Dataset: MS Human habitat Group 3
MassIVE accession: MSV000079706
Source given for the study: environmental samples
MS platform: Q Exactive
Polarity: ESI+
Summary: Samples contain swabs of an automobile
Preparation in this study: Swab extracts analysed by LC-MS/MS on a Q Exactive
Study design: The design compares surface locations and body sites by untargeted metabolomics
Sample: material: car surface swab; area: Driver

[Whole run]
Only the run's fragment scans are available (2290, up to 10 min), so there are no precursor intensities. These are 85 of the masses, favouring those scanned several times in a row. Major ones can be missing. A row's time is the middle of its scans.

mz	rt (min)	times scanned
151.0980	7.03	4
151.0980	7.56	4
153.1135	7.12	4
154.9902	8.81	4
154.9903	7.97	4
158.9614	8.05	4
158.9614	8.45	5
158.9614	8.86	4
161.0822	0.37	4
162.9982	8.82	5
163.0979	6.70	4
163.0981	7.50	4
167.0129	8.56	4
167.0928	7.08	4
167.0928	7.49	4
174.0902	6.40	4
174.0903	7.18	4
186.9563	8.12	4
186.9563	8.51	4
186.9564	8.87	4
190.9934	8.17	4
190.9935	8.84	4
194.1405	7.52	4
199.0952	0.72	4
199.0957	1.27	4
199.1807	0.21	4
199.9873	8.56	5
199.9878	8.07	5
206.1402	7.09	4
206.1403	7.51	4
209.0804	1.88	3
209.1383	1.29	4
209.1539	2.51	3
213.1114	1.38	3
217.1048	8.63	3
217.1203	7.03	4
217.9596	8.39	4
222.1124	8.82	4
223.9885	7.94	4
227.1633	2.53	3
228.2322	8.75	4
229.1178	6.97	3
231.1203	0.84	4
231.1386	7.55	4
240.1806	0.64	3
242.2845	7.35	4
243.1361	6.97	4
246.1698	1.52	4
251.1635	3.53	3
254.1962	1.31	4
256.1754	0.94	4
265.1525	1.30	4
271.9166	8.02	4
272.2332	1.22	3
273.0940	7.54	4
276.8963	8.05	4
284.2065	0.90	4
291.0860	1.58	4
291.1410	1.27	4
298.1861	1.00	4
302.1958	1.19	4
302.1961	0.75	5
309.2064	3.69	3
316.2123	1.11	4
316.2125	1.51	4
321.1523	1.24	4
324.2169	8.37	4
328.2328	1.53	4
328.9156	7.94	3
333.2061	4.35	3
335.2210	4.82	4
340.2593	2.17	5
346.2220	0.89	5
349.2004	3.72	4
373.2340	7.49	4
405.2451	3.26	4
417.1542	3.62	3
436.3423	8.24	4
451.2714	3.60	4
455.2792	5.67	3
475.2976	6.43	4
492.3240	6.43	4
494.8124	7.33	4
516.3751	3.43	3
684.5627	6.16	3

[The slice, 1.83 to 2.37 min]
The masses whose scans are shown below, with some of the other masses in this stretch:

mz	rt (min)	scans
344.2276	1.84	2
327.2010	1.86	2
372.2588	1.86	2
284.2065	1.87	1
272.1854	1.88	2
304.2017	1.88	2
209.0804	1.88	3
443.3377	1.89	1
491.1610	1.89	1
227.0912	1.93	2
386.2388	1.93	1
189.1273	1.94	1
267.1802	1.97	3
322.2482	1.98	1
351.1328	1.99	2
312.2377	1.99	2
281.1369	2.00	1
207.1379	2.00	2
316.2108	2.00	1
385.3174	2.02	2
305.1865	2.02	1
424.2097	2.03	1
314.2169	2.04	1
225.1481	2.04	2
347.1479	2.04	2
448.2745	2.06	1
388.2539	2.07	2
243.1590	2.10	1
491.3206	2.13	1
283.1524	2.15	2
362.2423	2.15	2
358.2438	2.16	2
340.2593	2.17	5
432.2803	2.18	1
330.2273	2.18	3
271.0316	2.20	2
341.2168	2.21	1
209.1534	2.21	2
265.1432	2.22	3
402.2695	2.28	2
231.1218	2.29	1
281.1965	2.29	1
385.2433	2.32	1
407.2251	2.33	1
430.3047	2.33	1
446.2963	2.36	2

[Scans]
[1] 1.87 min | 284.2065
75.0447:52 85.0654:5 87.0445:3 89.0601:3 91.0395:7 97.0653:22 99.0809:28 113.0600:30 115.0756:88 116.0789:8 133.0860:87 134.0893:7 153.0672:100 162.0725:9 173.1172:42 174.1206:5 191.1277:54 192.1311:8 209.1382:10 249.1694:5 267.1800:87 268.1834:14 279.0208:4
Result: C12H30NO6+; most likely C12H26O6 as [M+NH4]+. No structure assigned.
Structure candidates for C12H26O6 [M+NH4]+, most likely first:
  3-[2,3-bis(3-hydroxypropoxy)propoxy]propan-1-ol, OCCCOCC(COCCCO)OCCCO, p=0.23
  1-[2,3-bis(2-hydroxypropoxy)propoxy]propan-2-ol, CC(O)COCC(COCC(C)O)OCC(C)O, p=0.10
  other, p=0.67
Peak assignments:
  75.0447: C3H7O2+
  85.0654: C5H9O+
  91.0395: C3H7O3+
  97.0653: C6H9O+
  99.0809: C6H11O+
  113.0600: C6H9O2+
  115.0756: C6H11O2+
  173.1172: C9H17O3+
  191.1277: C9H19O4+
  209.1382: C9H21O5+ (loss of C3H9NO)
  249.1694: C12H25O5+ (loss of H2O + NH3)
  267.1800: C12H27O6+ (loss of NH3)

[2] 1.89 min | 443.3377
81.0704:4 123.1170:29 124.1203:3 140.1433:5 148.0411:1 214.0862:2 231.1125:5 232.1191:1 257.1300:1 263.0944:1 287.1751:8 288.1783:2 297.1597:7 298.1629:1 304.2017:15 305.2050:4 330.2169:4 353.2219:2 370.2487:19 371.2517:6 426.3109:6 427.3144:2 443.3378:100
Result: [M+H]+ of C26H42N4O2; probably CC1(C)CC(NC(=O)c2cccc(C(=O)NC3CC(C)(C)NC(C)(C)C3)c2)CC(C)(C)N1 or a near isomer. Likely class: Benzene and substituted derivatives.
Structure candidates for C26H42N4O2 [M+H]+, most likely first:
  CC1(C)CC(NC(=O)c2cccc(C(=O)NC3CC(C)(C)NC(C)(C)C3)c2)CC(C)(C)N1, p=0.36
  CC1(C)CC(NC(=O)c2ccc(C(=O)NC3CC(C)(C)NC(C)(C)C3)cc2)CC(C)(C)N1, p=0.25
  other, p=0.39
Peak assignments:
  81.0704: C6H9+
  123.1170: C9H15+
  140.1433: C9H18N+
  214.0862: C13H12NO2+
  231.1125: C13H15N2O2+
  287.1751: C17H23N2O2+
  304.2017: C17H26N3O2+
  330.2169: C19H28N3O2+
  370.2487: C22H32N3O2+ (loss of C4H11N)
  426.3109: C26H40N3O2+ (loss of NH3)
  443.3378: C26H43N4O2+ (precursor)

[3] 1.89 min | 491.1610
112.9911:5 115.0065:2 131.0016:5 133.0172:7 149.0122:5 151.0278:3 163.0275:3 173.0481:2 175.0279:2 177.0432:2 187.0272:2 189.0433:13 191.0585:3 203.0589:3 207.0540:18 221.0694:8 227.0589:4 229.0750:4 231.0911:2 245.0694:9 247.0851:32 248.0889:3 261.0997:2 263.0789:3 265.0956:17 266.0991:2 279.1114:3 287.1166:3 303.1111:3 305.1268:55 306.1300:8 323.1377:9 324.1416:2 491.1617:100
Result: Reads as metal adduct ion.

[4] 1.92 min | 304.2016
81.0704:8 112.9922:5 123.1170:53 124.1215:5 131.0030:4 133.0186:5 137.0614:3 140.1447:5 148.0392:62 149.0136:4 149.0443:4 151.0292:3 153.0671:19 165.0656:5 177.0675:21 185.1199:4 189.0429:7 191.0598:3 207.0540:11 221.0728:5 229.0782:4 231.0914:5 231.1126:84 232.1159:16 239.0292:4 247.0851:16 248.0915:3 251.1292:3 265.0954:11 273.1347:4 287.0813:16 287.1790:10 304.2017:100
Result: C17H26N3O2+; most likely C17H25N3O2 as [M+H]+. No structure assigned.
Structure candidates for C17H25N3O2 [M+H]+, most likely first:
  CC1(C)CC(NC(=O)c2cccc(C(N)=O)c2)CC(C)(C)N1, p=0.15
  CC1(C)CC(NC(=O)c2ccc(C(N)=O)cc2)CC(C)(C)N1 (in silico), p=0.13
  other, p=0.72
Peak assignments:
  81.0704: C6H9+
  123.1170: C9H15+
  148.0392: C8H6NO2+
  165.0656: C8H9N2O2+
  231.1126: C13H15N2O2+ (loss of C4H11N)
  304.2017: C17H26N3O2+ (precursor)

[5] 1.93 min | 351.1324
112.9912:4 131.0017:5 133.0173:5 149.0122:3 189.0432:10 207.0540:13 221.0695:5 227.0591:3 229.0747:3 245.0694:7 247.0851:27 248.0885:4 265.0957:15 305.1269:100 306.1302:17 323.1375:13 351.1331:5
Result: Losses from the precursor: CO to 323.1375, CH2O2 to 305.1269.

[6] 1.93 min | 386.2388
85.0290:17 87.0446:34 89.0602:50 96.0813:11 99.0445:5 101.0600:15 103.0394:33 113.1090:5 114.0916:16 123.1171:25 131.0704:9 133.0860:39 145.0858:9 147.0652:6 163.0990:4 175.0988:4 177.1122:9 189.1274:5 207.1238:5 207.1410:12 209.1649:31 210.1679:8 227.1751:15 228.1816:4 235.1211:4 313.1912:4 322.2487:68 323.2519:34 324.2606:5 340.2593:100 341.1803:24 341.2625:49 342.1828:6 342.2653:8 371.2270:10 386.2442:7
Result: The ion is C16H36NO9+. This scan alone may not settle the call. Much of the strong signal is not assigned to this ion.

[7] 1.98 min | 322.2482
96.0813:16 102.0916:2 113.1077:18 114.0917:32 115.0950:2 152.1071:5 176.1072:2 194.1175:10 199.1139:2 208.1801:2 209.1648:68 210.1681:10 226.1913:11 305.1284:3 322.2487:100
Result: Tentative composition C18H32N3O2+.
Peak assignments:
  96.0813: C6H10N+
  113.1077: C6H13N2+
  114.0917: C6H12NO+
  152.1071: C9H14NO+
  194.1175: C11H16NO2+
  209.1648: C12H21N2O+
  226.1913: C12H24N3O+ (loss of C6H8O)
  322.2487: C18H32N3O2+ (precursor)

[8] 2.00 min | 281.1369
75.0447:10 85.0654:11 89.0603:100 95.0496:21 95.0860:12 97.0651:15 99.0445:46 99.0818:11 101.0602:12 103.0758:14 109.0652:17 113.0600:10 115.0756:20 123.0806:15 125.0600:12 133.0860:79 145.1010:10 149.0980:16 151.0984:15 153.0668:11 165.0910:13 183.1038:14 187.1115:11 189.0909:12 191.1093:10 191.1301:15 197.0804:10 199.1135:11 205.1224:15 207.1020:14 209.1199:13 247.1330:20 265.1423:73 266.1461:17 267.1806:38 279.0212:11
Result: Low-mass fragments fit 145.1010 C11H13+, 125.0600 C7H9O2+, 123.0806 C8H11O+, 115.0756 C6H11O2+, 113.0600 C6H9O2+, 109.0652 C7H9O+, 103.0758 C5H11O2+, 101.0602 C5H9O2+, 99.0445 C5H7O2+, 97.0651 C6H9O+, 95.0860 C7H11+, 95.0496 C6H7O+, 89.0603 C4H9O2+, 85.0654 C5H9O+, 75.0447 C3H7O2+. Possible markers: 89.0603 (polyethylene glycol unit).

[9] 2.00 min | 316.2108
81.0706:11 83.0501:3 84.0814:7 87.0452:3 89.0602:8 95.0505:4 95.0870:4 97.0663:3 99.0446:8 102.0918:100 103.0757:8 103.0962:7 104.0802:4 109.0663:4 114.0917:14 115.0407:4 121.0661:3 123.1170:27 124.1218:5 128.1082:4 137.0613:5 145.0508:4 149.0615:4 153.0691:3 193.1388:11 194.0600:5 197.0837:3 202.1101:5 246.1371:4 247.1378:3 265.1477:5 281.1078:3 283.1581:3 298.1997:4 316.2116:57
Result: Tentative composition C16H30NO5+.
Structure candidates for C16H29NO5 [M+H]+, most likely first:
  COC(=O)CCC(=O)OCCN1C(C)(C)CC(O)CC1(C)C, p=0.15
  other, p=0.85
Peak assignments:
  81.0706: C6H9+
  84.0814: C5H10N+
  89.0602: C4H9O2+
  99.0446: C5H7O2+
  102.0918: C5H12NO+
  103.0757: C5H11O2+
  114.0917: C6H12NO+
  123.1170: C9H15+
  316.2116: C16H30NO5+ (precursor)

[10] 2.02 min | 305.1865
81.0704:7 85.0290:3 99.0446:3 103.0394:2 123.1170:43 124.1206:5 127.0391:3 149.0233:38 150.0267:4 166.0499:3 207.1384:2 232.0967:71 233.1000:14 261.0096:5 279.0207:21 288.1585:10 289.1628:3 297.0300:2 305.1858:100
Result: Tentatively CC1(C)CC(NC(=O)c2ccc3c(c2)OCO3)CC(C)(C)N1 (C17H24N2O3, [M+H]+).
Structure candidates for C17H24N2O3 [M+H]+, most likely first:
  CC1(C)CC(NC(=O)c2ccc3c(c2)OCO3)CC(C)(C)N1, p=0.66
  other, p=0.34
Peak assignments:
  81.0704: C6H9+
  99.0446: C5H7O2+
  123.1170: C9H15+
  127.0391: C6H7O3+
  149.0233: C8H5O3+
  232.0967: C13H14NO3+ (loss of C4H11N)
  288.1585: C17H22NO3+ (loss of NH3)
  305.1858: C17H25N2O3+ (precursor)

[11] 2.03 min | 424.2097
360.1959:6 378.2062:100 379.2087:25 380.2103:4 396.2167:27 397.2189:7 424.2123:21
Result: Tentative composition C25H30NO5+.
Peak assignments:
  360.1959: C24H26NO2+ (loss of CH2O2 + H2O)
  378.2062: C24H28NO3+ (loss of CH2O2)
  396.2167: C24H30NO4+ (loss of CO)
  424.2123: C25H30NO5+ (precursor)

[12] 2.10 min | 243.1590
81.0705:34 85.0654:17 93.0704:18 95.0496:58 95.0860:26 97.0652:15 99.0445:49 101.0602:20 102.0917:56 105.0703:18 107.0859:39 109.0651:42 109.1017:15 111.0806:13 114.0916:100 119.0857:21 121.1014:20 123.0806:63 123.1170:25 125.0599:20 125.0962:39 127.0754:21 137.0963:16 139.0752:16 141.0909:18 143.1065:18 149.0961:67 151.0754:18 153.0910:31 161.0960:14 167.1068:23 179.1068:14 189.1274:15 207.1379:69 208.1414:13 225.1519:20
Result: C13H23O4+; most likely C13H22O4 as [M+H]+. No structure assigned.
Peak assignments:
  81.0705: C6H9+
  85.0654: C5H9O+
  93.0704: C7H9+
  95.0496: C6H7O+
  95.0860: C7H11+
  97.0652: C6H9O+
  99.0445: C5H7O2+
  101.0602: C5H9O2+
  105.0703: C8H9+
  107.0859: C8H11+
  109.0651: C7H9O+
  109.1017: C8H13+
  111.0806: C7H11O+
  119.0857: C9H11+
  121.1014: C9H13+
  123.0806: C8H11O+
  123.1170: C9H15+
  125.0599: C7H9O2+
  125.0962: C8H13O+
  127.0754: C7H11O2+
  137.0963: C9H13O+
  139.0752: C8H11O2+
  141.0909: C8H13O2+
  143.1065: C8H15O2+
  149.0961: C10H13O+
  153.0910: C9H13O2+ (loss of C4H10O2)
  161.0960: C11H13O+
  167.1068: C10H15O2+ (loss of C3H8O2)
  179.1068: C11H15O2+
  189.1274: C13H17O+ (loss of 3 H2O)
  207.1379: C13H19O2+ (loss of 2 H2O)

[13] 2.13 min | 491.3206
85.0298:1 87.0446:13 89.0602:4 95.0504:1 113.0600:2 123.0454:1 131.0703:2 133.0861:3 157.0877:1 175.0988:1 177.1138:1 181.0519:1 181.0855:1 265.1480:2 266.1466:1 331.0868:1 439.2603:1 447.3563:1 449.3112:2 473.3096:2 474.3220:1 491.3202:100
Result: Losses from the precursor: H2O to 473.3096, C2H2O to 449.3112. Low-mass fragments fit 131.0703 C6H11O3+, 113.0600 C6H9O2+, 89.0602 C4H9O2+, 87.0446 C4H7O2+. Possible markers: 89.0602 (polyethylene glycol unit).

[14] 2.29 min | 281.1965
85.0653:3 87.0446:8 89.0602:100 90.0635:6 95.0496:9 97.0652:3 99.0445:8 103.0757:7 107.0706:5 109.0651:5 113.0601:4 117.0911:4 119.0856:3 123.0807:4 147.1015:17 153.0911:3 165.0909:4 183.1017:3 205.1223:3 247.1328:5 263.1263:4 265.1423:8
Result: C13H29O6+; most likely C13H28O6 as [M+H]+. No structure assigned.
Peak assignments:
  87.0446: C4H7O2+
  89.0602: C4H9O2+
  95.0496: C6H7O+
  99.0445: C5H7O2+
  103.0757: C5H11O2+
  107.0706: C4H11O3+
  109.0651: C7H9O+
  117.0911: C6H13O2+
  147.1015: C7H15O3+
  165.0909: C10H13O2+

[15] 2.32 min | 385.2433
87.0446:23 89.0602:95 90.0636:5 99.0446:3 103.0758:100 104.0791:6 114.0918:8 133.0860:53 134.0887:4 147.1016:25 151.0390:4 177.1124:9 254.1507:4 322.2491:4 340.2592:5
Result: Tentatively COCCOCCOCCOCCOCCOCCOCCOCCO (C17H36O9, [M+H]+). Likely class: Organooxygen compounds.
Structure candidates for C17H36O9 [M+H]+, most likely first:
  COCCOCCOCCOCCOCCOCCOCCOCCO, p=0.66
  other, p=0.34
Peak assignments:
  87.0446: C4H7O2+
  89.0602: C4H9O2+
  103.0758: C5H11O2+
  147.1016: C7H15O3+
  177.1124: C8H17O4+

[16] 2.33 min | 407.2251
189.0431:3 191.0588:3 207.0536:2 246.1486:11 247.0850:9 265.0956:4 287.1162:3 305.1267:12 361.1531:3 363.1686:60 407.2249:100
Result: Elutes with scan 15, and together they fit one molecule, C17H36O9, as [M+H]+ there and [M+Na]+ here. The ion is then C17H36NaO9+.

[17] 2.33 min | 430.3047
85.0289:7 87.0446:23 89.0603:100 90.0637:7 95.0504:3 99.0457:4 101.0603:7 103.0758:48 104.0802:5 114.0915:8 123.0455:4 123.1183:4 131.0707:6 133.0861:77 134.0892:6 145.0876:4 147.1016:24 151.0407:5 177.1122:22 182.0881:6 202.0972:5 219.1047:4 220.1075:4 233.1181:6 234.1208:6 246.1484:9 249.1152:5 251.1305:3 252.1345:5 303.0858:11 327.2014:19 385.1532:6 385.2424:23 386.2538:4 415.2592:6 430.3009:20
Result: Low-mass fragments fit 147.1016 C7H15O3+, 131.0707 C6H11O3+, 114.0915 C6H12NO+, 103.0758 C5H11O2+, 101.0603 C5H9O2+, 89.0603 C4H9O2+, 87.0446 C4H7O2+, 85.0289 C4H5O2+. Possible markers: 89.0603 (polyethylene glycol unit).

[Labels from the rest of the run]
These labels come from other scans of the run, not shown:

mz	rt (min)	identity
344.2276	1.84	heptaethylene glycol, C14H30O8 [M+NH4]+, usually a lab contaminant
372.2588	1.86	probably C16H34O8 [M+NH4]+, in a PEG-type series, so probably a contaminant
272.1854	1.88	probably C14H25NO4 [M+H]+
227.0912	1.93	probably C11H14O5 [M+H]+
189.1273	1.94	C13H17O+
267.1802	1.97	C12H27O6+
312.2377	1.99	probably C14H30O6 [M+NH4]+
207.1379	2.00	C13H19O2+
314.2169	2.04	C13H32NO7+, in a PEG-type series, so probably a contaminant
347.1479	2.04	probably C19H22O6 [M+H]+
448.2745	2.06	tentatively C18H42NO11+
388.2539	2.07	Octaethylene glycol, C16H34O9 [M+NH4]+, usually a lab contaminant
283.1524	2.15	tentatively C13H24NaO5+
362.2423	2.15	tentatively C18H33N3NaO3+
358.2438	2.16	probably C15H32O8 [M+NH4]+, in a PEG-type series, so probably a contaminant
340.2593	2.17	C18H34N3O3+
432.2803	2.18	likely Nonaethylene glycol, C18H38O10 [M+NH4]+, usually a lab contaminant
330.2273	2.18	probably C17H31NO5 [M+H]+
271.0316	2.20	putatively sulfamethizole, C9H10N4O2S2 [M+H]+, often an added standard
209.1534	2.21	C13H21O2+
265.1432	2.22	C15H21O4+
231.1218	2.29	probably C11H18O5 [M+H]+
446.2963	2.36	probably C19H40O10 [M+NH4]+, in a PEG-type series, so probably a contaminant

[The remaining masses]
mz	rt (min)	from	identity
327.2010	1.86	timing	probably [M+H]+ of the molecule that gives 344.2276 (heptaethylene glycol), usually a lab contaminant
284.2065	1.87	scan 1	probably C12H26O6 [M+NH4]+
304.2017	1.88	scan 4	probably C17H25N3O2 [M+H]+
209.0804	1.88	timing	probably [M+H-H2O]+ of the molecule that gives 227.0912 (C11H14O5)
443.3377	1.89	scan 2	likely CC1(C)CC(NC(=O)c2cccc(C(=O)NC3CC(C)(C)NC(C)(C)C3)c2)CC(C)(C)N1 or an isomer, C26H42N4O2 [M+H]+, usually a lab contaminant
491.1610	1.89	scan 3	probably a metal adduct ion
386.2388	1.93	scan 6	probably C16H36NO9+ (the spectrum may be mixed)
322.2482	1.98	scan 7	tentatively C18H32N3O2+
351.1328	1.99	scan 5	unassigned
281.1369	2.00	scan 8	unassigned
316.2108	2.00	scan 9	tentatively C16H30NO5+
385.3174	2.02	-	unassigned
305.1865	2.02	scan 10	tentatively CC1(C)CC(NC(=O)c2ccc3c(c2)OCO3)CC(C)(C)N1, C17H24N2O3 [M+H]+
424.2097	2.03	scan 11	tentatively C25H30NO5+
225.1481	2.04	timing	probably [M+H-H2O]+ of the molecule that gives 243.1590 (C13H22O4)
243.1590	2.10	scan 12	probably C13H22O4 [M+H]+
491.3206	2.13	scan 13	unassigned
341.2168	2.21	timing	probably [M+H]+ of the molecule that gives 358.2438 (C15H32O8), in a PEG-type series, so probably a contaminant
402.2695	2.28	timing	probably [M+NH4]+ of the molecule that gives 385.2433 (tentatively COCCOCCOCCOCCOCCOCCOCCOCCO), usually a lab contaminant
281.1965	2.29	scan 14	probably C13H28O6 [M+H]+
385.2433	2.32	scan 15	tentatively COCCOCCOCCOCCOCCOCCOCCOCCO, C17H36O9 [M+H]+, usually a lab contaminant
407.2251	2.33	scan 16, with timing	probably [M+Na]+ of the molecule that gives 385.2433 (tentatively COCCOCCOCCOCCOCCOCCOCCOCCO), usually a lab contaminant
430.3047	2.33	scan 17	unassigned

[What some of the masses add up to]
- At 1.84 min, 2 masses probably come from one molecule, heptaethylene glycol (C14H30O8), usually a lab contaminant: 344.2276 [M+NH4]+ and 327.2010 [M+H]+.
- At 1.93 min, 2 masses probably come from one molecule, C11H14O5: 227.0912 [M+H]+ and 209.0804 [M+H-H2O]+.
- At 2.10 min, 2 masses probably come from one molecule, C13H22O4: 243.1590 [M+H]+ and 225.1481 [M+H-H2O]+.
- At 2.16 min, 2 masses probably come from one molecule, C15H32O8, in a PEG-type series, so probably a contaminant: 358.2438 [M+NH4]+ and 341.2168 [M+H]+.
- At 2.32 min, 3 masses probably come from one molecule, tentatively COCCOCCOCCOCCOCCOCCOCCOCCO (C17H36O9), usually a lab contaminant: 385.2433 [M+H]+, 407.2251 [M+Na]+ and 402.2695 [M+NH4]+.